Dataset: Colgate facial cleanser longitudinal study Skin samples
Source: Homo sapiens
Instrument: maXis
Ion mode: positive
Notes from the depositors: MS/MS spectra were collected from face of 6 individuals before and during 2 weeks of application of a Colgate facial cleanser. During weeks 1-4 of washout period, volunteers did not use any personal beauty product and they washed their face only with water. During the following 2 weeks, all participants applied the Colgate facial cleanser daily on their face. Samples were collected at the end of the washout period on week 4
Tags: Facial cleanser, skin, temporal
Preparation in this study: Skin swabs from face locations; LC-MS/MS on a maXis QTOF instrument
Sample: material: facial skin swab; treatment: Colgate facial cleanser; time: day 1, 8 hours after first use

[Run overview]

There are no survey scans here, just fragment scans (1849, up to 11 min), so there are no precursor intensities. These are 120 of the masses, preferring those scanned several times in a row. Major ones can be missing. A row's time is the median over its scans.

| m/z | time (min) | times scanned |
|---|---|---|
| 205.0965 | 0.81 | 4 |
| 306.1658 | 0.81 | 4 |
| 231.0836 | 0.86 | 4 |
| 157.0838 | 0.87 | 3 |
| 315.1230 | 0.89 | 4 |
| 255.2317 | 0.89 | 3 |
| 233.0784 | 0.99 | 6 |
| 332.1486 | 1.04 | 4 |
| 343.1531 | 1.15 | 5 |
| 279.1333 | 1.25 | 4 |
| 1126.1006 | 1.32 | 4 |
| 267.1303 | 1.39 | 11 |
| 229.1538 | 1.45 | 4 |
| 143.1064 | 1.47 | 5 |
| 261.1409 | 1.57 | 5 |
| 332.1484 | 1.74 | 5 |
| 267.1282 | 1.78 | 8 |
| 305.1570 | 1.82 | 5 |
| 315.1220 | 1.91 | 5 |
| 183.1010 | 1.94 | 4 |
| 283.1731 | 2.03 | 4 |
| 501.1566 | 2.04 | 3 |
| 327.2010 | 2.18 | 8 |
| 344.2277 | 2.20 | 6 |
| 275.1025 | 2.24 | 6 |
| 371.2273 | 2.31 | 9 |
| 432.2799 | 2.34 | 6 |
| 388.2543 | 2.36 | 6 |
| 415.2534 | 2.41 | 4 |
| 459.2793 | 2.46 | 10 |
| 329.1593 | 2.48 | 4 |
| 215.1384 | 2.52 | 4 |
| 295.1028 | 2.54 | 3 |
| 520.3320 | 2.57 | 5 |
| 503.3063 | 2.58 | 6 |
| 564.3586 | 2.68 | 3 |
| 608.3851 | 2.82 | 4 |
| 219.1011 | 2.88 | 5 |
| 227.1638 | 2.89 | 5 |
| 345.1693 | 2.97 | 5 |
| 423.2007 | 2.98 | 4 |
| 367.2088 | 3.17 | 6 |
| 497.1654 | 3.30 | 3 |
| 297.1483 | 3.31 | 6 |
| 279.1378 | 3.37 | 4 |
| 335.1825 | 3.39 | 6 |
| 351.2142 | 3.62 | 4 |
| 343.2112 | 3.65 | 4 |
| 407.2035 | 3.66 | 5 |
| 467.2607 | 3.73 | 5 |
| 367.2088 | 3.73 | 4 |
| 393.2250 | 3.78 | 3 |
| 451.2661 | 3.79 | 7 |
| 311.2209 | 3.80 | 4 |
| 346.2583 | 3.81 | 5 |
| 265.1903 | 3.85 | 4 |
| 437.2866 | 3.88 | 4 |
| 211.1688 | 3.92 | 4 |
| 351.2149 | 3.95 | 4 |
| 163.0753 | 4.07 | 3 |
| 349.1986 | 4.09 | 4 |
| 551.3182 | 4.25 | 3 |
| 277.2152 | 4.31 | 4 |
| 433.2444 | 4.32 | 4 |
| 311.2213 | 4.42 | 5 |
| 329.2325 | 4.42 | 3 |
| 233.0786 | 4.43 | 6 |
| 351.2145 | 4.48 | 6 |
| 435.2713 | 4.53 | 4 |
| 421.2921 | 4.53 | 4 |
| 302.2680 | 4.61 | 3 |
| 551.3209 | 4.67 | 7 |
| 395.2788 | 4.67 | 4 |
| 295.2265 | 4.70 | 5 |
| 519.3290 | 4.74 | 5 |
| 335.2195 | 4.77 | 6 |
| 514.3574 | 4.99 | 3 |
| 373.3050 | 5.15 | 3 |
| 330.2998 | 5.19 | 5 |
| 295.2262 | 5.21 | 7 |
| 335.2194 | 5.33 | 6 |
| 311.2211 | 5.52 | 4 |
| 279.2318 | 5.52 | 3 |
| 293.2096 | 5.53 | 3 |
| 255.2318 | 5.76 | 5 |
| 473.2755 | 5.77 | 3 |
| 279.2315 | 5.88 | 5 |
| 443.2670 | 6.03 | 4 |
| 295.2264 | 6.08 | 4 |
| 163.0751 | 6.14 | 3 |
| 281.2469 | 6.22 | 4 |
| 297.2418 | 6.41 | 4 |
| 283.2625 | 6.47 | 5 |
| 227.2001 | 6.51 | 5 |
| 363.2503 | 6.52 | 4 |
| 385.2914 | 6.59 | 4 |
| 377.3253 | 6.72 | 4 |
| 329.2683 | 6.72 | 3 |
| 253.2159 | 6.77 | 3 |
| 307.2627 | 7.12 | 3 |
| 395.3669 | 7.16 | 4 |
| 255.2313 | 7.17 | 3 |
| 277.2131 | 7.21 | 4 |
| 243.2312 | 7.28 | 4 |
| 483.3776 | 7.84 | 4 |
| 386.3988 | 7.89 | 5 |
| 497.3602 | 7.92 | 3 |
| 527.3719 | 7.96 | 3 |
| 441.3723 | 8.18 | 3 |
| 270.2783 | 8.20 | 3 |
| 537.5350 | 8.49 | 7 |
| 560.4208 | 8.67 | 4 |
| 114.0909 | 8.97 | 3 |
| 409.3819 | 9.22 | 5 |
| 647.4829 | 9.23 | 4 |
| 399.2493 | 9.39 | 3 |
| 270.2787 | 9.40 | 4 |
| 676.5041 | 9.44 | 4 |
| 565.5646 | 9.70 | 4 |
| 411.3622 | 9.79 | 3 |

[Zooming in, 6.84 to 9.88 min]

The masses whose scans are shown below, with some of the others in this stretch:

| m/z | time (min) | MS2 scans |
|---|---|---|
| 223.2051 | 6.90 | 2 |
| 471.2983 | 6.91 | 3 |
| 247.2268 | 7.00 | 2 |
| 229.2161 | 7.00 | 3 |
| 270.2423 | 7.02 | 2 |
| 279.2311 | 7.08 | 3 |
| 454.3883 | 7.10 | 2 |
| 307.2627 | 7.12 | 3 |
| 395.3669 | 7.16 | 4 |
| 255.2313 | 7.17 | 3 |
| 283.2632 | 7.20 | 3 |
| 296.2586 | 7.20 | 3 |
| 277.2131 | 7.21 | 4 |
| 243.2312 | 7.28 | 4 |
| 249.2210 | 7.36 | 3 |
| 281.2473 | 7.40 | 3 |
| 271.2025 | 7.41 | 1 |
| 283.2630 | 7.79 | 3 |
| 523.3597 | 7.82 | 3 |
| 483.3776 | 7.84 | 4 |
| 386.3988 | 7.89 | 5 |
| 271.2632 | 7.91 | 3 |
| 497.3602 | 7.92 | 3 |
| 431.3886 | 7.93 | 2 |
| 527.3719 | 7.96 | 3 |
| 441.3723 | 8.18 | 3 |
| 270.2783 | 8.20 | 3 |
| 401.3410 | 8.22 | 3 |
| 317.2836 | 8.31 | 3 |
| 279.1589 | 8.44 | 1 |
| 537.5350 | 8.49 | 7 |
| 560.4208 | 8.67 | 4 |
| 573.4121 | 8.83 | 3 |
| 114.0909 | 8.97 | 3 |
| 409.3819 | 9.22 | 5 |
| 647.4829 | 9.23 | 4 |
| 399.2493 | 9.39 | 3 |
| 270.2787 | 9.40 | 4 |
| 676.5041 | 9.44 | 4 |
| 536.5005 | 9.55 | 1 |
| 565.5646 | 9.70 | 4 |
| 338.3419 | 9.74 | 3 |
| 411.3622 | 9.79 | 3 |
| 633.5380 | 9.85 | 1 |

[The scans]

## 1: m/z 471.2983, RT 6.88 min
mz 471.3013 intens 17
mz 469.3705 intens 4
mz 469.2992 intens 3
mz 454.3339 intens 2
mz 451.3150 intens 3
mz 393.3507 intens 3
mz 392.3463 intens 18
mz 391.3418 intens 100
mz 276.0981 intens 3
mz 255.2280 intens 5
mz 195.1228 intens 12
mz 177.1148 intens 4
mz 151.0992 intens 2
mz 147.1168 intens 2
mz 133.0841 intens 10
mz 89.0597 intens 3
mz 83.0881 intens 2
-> Ion formula probably C22H47O8S+. Another ion of the same compound would help confirm this. Confidence 0.64.
Assigned peaks: 195.1228: C8H19O5+ | 391.3418: C22H47O5+ loss of SO3 | 471.3013: precursor

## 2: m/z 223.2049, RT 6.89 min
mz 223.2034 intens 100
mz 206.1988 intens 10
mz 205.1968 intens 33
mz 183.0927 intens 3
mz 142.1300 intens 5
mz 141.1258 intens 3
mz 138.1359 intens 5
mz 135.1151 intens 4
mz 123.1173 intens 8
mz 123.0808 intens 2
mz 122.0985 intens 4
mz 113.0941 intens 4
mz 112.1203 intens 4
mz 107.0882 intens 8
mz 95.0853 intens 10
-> The ion is C15H27O+. A better scan would help confirm this.

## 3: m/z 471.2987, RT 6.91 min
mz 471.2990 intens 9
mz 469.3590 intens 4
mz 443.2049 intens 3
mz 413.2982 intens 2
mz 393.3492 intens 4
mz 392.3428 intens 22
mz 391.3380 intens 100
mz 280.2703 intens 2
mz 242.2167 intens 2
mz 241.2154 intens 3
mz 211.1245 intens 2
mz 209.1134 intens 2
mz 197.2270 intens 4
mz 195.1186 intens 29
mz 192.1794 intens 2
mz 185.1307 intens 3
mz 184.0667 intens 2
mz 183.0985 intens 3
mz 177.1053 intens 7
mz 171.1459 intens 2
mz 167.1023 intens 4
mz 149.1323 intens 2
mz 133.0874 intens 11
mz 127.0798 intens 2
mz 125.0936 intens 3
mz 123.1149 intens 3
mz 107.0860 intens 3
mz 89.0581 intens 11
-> Ion formula probably C22H47O8S+. Another ion of the same compound would help confirm this. Confidence 0.72.
Assigned peaks: 195.1186: C12H19S+ | 391.3380: C22H47O5+ loss of SO3 | 471.2990: precursor

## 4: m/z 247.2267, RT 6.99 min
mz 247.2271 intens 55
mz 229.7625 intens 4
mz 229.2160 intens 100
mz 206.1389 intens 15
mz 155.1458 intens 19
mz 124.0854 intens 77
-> Ion formula probably C14H31O3+. A better scan would help confirm this.

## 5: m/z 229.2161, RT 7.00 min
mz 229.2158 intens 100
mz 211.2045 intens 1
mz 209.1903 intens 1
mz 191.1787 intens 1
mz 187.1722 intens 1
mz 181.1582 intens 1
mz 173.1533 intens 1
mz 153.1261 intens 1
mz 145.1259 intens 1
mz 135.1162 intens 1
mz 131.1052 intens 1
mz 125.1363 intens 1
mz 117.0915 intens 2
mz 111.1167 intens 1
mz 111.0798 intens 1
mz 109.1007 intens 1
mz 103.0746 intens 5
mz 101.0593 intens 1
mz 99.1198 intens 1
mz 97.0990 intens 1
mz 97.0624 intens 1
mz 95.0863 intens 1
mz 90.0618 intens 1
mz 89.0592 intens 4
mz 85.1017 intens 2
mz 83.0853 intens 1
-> Probably FA 14:0, C14H28O2, as [M+H]+. Confidence 0.77.
Assigned peaks: 83.0853: C6H11+ | 85.1017: C6H13+ | 95.0863: C7H11+ | 101.0593: C5H9O2+ | 103.0746: C5H11O2+ | 109.1007: C8H13+ | 111.0798: C7H11O+ | 111.1167: C8H15+ | 117.0915: C6H13O2+ | 131.1052: C7H15O2+ loss of C7H14 | 173.1533: C10H21O2+ loss of C4H8 | 181.1582: C12H21O+ | 211.2045: C14H27O+ loss of H2O | 229.2158: precursor

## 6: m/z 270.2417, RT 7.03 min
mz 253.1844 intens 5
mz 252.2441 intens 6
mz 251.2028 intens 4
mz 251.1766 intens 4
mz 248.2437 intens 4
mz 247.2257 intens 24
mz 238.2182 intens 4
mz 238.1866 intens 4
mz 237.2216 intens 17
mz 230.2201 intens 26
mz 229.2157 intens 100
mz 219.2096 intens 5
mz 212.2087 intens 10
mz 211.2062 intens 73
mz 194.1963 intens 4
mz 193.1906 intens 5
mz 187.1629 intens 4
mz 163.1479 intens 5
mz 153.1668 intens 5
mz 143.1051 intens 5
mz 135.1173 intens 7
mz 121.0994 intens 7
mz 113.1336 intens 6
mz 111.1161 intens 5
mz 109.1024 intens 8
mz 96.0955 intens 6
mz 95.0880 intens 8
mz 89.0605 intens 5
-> Ion formula probably C16H32NO2+. Confidence 0.84.
Assigned peaks: 111.1161: C8H15+ | 113.1336: C8H17+ | 135.1173: C10H15+ | 143.1051: C8H15O2+ | 211.2062: C14H27O+ loss of C2H5NO | 229.2157: C14H29O2+ loss of C2H3N

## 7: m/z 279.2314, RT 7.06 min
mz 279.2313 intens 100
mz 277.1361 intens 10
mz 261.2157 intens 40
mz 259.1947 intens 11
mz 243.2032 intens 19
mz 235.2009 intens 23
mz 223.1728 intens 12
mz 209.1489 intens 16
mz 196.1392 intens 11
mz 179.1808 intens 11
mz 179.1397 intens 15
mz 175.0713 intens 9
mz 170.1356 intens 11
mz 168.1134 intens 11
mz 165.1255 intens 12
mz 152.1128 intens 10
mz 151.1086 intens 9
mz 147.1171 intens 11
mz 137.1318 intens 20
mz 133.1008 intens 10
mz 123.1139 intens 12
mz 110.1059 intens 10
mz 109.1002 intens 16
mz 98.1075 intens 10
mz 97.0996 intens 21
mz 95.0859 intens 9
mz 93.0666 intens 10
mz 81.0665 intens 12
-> The ion is C18H31O2+. Much of the strong signal is not assigned to this ion.

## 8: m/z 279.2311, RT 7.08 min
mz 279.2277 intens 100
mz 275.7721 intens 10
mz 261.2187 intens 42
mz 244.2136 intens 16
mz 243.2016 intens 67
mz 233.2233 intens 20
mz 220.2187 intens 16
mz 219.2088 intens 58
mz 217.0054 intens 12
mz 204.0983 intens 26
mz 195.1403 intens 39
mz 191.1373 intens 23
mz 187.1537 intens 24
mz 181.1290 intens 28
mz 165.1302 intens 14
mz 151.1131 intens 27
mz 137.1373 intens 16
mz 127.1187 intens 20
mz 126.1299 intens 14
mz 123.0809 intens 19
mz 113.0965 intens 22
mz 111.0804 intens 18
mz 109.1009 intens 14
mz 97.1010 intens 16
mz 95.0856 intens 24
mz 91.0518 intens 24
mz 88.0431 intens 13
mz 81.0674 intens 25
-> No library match. No formula scored well. Losses from the precursor: C2H4O2 to 219.2088. Low-mass fragments fit 123.0809 C8H11O+, 109.1009 C8H13+, 97.1010 C7H13+, 95.0856 C7H11+.

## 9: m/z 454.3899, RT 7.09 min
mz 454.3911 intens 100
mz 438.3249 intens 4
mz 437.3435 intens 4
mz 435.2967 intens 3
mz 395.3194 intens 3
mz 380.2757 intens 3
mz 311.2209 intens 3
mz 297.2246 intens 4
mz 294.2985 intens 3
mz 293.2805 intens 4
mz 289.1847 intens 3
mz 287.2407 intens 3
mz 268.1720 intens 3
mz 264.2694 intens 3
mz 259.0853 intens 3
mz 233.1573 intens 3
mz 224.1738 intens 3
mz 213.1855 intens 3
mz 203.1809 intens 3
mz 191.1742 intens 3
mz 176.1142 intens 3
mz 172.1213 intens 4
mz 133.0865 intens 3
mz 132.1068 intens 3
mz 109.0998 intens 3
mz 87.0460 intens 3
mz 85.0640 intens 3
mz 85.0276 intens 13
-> Ion formula probably C27H52NO4+. A better scan would help confirm this.

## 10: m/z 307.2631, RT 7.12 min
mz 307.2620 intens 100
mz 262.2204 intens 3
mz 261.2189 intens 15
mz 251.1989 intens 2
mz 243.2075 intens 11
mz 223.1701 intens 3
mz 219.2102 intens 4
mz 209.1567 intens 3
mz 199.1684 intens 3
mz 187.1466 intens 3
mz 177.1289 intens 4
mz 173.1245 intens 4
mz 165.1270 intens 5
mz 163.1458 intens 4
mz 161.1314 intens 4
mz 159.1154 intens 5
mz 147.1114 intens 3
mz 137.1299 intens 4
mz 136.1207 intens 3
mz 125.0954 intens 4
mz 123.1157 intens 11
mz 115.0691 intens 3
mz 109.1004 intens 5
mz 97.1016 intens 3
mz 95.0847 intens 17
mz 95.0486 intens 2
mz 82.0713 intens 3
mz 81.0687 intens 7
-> A weak lead: FA 18:3 ethyl ester, C20H34O2, [M+H]+. Confidence 0.56.
Assigned peaks: 81.0687: C6H9+ | 95.0486: C6H7O+ | 95.0847: C7H11+ | 97.1016: C7H13+ | 109.1004: C8H13+ | 123.1157: C9H15+ | 125.0954: C8H13O+ | 159.1154: C12H15+ | 161.1314: C12H17+ | 165.1270: C11H17O+ | 199.1684: C12H23O2+ | 219.2102: C16H27+ loss of C4H8O2 | 223.1701: C14H23O2+ loss of C6H12 | 251.1989: C16H27O2+ loss of C4H8 | 261.2189: C18H29O+ loss of C2H6O | 307.2620: precursor

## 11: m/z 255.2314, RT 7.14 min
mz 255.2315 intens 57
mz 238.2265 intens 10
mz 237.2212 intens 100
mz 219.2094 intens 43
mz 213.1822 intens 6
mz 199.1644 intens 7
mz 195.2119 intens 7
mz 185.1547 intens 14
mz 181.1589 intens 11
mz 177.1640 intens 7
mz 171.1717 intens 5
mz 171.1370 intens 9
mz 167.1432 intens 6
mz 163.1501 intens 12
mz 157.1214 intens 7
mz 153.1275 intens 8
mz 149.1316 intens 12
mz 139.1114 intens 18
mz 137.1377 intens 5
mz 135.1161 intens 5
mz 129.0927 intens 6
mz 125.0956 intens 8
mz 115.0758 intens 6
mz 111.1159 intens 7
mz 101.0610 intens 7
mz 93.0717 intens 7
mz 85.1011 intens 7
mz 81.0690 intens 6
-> Probably FA 16:1, C16H30O2, as [M+H]+. Confidence 0.80.
Assigned peaks: 81.0690: C6H9+ | 85.1011: C6H13+ | 111.1159: C8H15+ | 115.0758: C6H11O2+ | 125.0956: C8H13O+ | 135.1161: C10H15+ | 139.1114: C9H15O+ | 153.1275: C10H17O+ | 157.1214: C9H17O2+ loss of C7H14 | 167.1432: C11H19O+ loss of C5H12O | 171.1370: C10H19O2+ loss of C6H12 | 177.1640: C13H21+ | 181.1589: C12H21O+ loss of C4H10O | 185.1547: C11H21O2+ loss of C5H10 | 195.2119: C14H27+ loss of C2H4O2 | 219.2094: C16H27+ loss of 2 H2O | 237.2212: C16H29O+ loss of H2O | 255.2315: precursor

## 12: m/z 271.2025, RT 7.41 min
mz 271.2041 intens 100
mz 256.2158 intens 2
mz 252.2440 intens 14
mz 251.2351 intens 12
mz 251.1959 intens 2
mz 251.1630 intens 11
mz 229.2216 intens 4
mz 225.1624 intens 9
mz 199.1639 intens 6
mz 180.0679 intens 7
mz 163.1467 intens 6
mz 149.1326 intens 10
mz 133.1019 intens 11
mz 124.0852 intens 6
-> Ion formula probably C17H28NaO+. Another ion of the same compound would help confirm this.

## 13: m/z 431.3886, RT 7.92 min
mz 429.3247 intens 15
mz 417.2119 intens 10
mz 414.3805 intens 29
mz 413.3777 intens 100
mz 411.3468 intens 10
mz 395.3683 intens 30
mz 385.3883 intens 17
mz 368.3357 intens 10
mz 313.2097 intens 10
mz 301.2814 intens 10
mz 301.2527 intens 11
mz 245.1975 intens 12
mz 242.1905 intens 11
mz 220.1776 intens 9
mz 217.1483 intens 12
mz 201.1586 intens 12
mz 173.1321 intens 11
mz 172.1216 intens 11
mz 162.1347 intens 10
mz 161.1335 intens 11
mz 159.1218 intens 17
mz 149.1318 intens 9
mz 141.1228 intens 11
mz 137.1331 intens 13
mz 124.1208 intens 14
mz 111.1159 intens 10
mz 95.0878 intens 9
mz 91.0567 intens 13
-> The ion is C29H51O2+. Confidence 0.97.
Assigned peaks: 111.1159: C8H15+ | 137.1331: C10H17+ | 149.1318: C11H17+ | 161.1335: C12H17+ | 173.1321: C13H17+ | 301.2527: C21H33O+ | 395.3683: C29H47+ loss of 2 H2O | 413.3777: C29H49O+ loss of H2O

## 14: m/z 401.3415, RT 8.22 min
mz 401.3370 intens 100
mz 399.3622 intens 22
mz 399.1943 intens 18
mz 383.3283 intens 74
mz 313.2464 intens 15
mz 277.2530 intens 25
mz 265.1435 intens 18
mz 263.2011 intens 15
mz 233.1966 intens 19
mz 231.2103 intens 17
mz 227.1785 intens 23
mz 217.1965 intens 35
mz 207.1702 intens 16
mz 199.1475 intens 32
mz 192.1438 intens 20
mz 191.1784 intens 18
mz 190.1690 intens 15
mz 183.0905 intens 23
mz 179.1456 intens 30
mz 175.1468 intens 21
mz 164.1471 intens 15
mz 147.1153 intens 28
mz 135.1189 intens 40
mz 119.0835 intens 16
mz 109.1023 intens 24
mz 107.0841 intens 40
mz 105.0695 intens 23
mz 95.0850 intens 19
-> The ion is C27H45O2+. Confidence 0.99. Class: Steroids and steroid derivatives.
Possible structures for C27H44O2 [M+H]+ (probability): alfacalcidol, C=C1C(=CC=C2CCCC3(C)C2CCC3C(C)CCCC(C)C)CC(O)CC1O 24% | not listed 76%
Assigned peaks: 95.0850: C7H11+ | 105.0695: C8H9+ | 107.0841: C8H11+ | 109.1023: C8H13+ | 147.1153: C11H15+ | 175.1468: C13H19+ | 191.1784: C14H23+ | 199.1475: C15H19+ | 217.1965: C16H25+ | 227.1785: C17H23+ | 231.2103: C17H27+ | 263.2011: C17H27O2+ | 277.2530: C19H33O+ | 383.3283: C27H43O+ loss of H2O | 401.3370: precursor

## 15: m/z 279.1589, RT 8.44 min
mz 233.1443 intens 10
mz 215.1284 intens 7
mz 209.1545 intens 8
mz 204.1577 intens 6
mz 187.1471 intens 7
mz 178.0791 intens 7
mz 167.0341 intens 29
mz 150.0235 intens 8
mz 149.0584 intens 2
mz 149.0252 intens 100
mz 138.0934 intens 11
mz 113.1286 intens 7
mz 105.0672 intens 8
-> Ion C16H23O4+, likely [M+H]+ of C16H22O4; structure open. Much of the strong signal is not assigned to this ion.

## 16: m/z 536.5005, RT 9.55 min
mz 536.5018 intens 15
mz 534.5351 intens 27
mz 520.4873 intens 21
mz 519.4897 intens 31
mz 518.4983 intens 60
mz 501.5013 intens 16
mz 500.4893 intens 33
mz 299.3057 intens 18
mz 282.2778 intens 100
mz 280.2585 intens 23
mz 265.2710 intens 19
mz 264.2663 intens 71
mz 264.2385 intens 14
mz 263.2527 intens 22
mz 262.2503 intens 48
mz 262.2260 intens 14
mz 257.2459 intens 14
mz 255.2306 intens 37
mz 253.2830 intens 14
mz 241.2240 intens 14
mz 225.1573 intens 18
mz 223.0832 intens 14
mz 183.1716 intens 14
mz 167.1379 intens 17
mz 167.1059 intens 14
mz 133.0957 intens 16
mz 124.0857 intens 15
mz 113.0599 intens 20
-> Level 3: Cer 34:2;O2 | C34H65NO3 | [M+H]+.
Assigned peaks: 113.0599: C6H9O2+ | 167.1059: C10H15O2+ | 255.2306: C16H31O2+ | 257.2459: C16H33O2+ | 262.2503: C18H32N+ | 264.2663: C18H34N+ | 282.2778: C18H36NO+ | 536.5018: precursor

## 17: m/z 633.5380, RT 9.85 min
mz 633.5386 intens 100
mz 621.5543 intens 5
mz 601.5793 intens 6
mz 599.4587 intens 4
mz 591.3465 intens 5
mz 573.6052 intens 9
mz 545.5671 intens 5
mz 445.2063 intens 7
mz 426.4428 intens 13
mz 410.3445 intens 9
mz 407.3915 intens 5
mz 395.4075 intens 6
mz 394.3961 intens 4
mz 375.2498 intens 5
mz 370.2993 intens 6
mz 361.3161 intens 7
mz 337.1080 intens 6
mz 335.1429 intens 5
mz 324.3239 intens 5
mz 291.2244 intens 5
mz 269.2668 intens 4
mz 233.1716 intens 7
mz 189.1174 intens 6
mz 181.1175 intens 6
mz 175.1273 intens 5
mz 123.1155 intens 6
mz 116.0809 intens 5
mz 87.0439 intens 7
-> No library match. No formula scored well. Low-mass fragments fit 116.0809 C4H10N3O+, 87.0439 C4H7O2+.

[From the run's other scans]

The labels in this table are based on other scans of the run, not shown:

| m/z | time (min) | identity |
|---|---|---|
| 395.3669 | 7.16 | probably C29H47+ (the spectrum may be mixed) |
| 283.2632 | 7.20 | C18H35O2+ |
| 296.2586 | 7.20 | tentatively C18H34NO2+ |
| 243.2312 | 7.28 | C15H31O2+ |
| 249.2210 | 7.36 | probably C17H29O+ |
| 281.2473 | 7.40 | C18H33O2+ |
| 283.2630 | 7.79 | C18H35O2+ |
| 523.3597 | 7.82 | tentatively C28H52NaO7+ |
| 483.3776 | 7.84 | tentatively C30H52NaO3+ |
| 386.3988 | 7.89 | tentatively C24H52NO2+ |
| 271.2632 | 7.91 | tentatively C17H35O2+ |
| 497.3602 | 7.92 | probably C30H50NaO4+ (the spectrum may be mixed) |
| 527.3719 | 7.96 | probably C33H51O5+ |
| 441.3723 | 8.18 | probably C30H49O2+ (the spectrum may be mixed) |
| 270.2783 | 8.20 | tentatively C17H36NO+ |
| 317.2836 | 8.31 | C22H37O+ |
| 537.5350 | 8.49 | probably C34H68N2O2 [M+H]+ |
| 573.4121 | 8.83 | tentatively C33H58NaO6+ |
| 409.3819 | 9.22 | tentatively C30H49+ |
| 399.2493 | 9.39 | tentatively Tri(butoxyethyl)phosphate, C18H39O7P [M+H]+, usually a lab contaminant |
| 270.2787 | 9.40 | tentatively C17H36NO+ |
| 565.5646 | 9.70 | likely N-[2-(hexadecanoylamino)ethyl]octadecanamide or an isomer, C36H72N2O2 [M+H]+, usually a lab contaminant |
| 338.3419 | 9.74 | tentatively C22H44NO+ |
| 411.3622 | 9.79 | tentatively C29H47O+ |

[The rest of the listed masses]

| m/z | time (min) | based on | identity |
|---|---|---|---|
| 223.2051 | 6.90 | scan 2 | probably C15H27O+ |
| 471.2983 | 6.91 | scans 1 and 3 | tentatively C22H47O8S+ |
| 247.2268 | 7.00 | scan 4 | tentatively C14H31O3+ |
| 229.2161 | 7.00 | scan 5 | likely FA 14:0, C14H28O2 [M+H]+ |
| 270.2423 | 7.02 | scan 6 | tentatively C16H32NO2+ |
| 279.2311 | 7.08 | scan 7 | probably C18H31O2+ (the spectrum may be mixed) |
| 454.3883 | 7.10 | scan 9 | tentatively C27H52NO4+ |
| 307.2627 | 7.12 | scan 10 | tentatively FA 18:3 ethyl ester, C20H34O2 [M+H]+ |
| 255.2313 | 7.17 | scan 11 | likely FA 16:1, C16H30O2 [M+H]+ |
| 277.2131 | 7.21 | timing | probably [M+Na]+ of the molecule that gives 255.2313 (likely FA 16:1) |
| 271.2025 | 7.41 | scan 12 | tentatively C17H28NaO+ |
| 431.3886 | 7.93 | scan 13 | C29H51O2+ |
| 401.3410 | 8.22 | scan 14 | C27H45O2+ |
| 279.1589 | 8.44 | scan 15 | probably C16H22O4 [M+H]+ (the spectrum may be mixed) |
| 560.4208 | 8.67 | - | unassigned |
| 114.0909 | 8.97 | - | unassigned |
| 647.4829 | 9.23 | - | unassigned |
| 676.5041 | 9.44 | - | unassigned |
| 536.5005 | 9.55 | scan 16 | Cer 34:2;O2, C34H65NO3 [M+H]+ |
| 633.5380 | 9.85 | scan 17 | unassigned |

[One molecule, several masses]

- At 7.17 min, 2 masses probably come from one molecule, likely FA 16:1 (C16H30O2): 255.2313 [M+H]+ and 277.2131 [M+Na]+.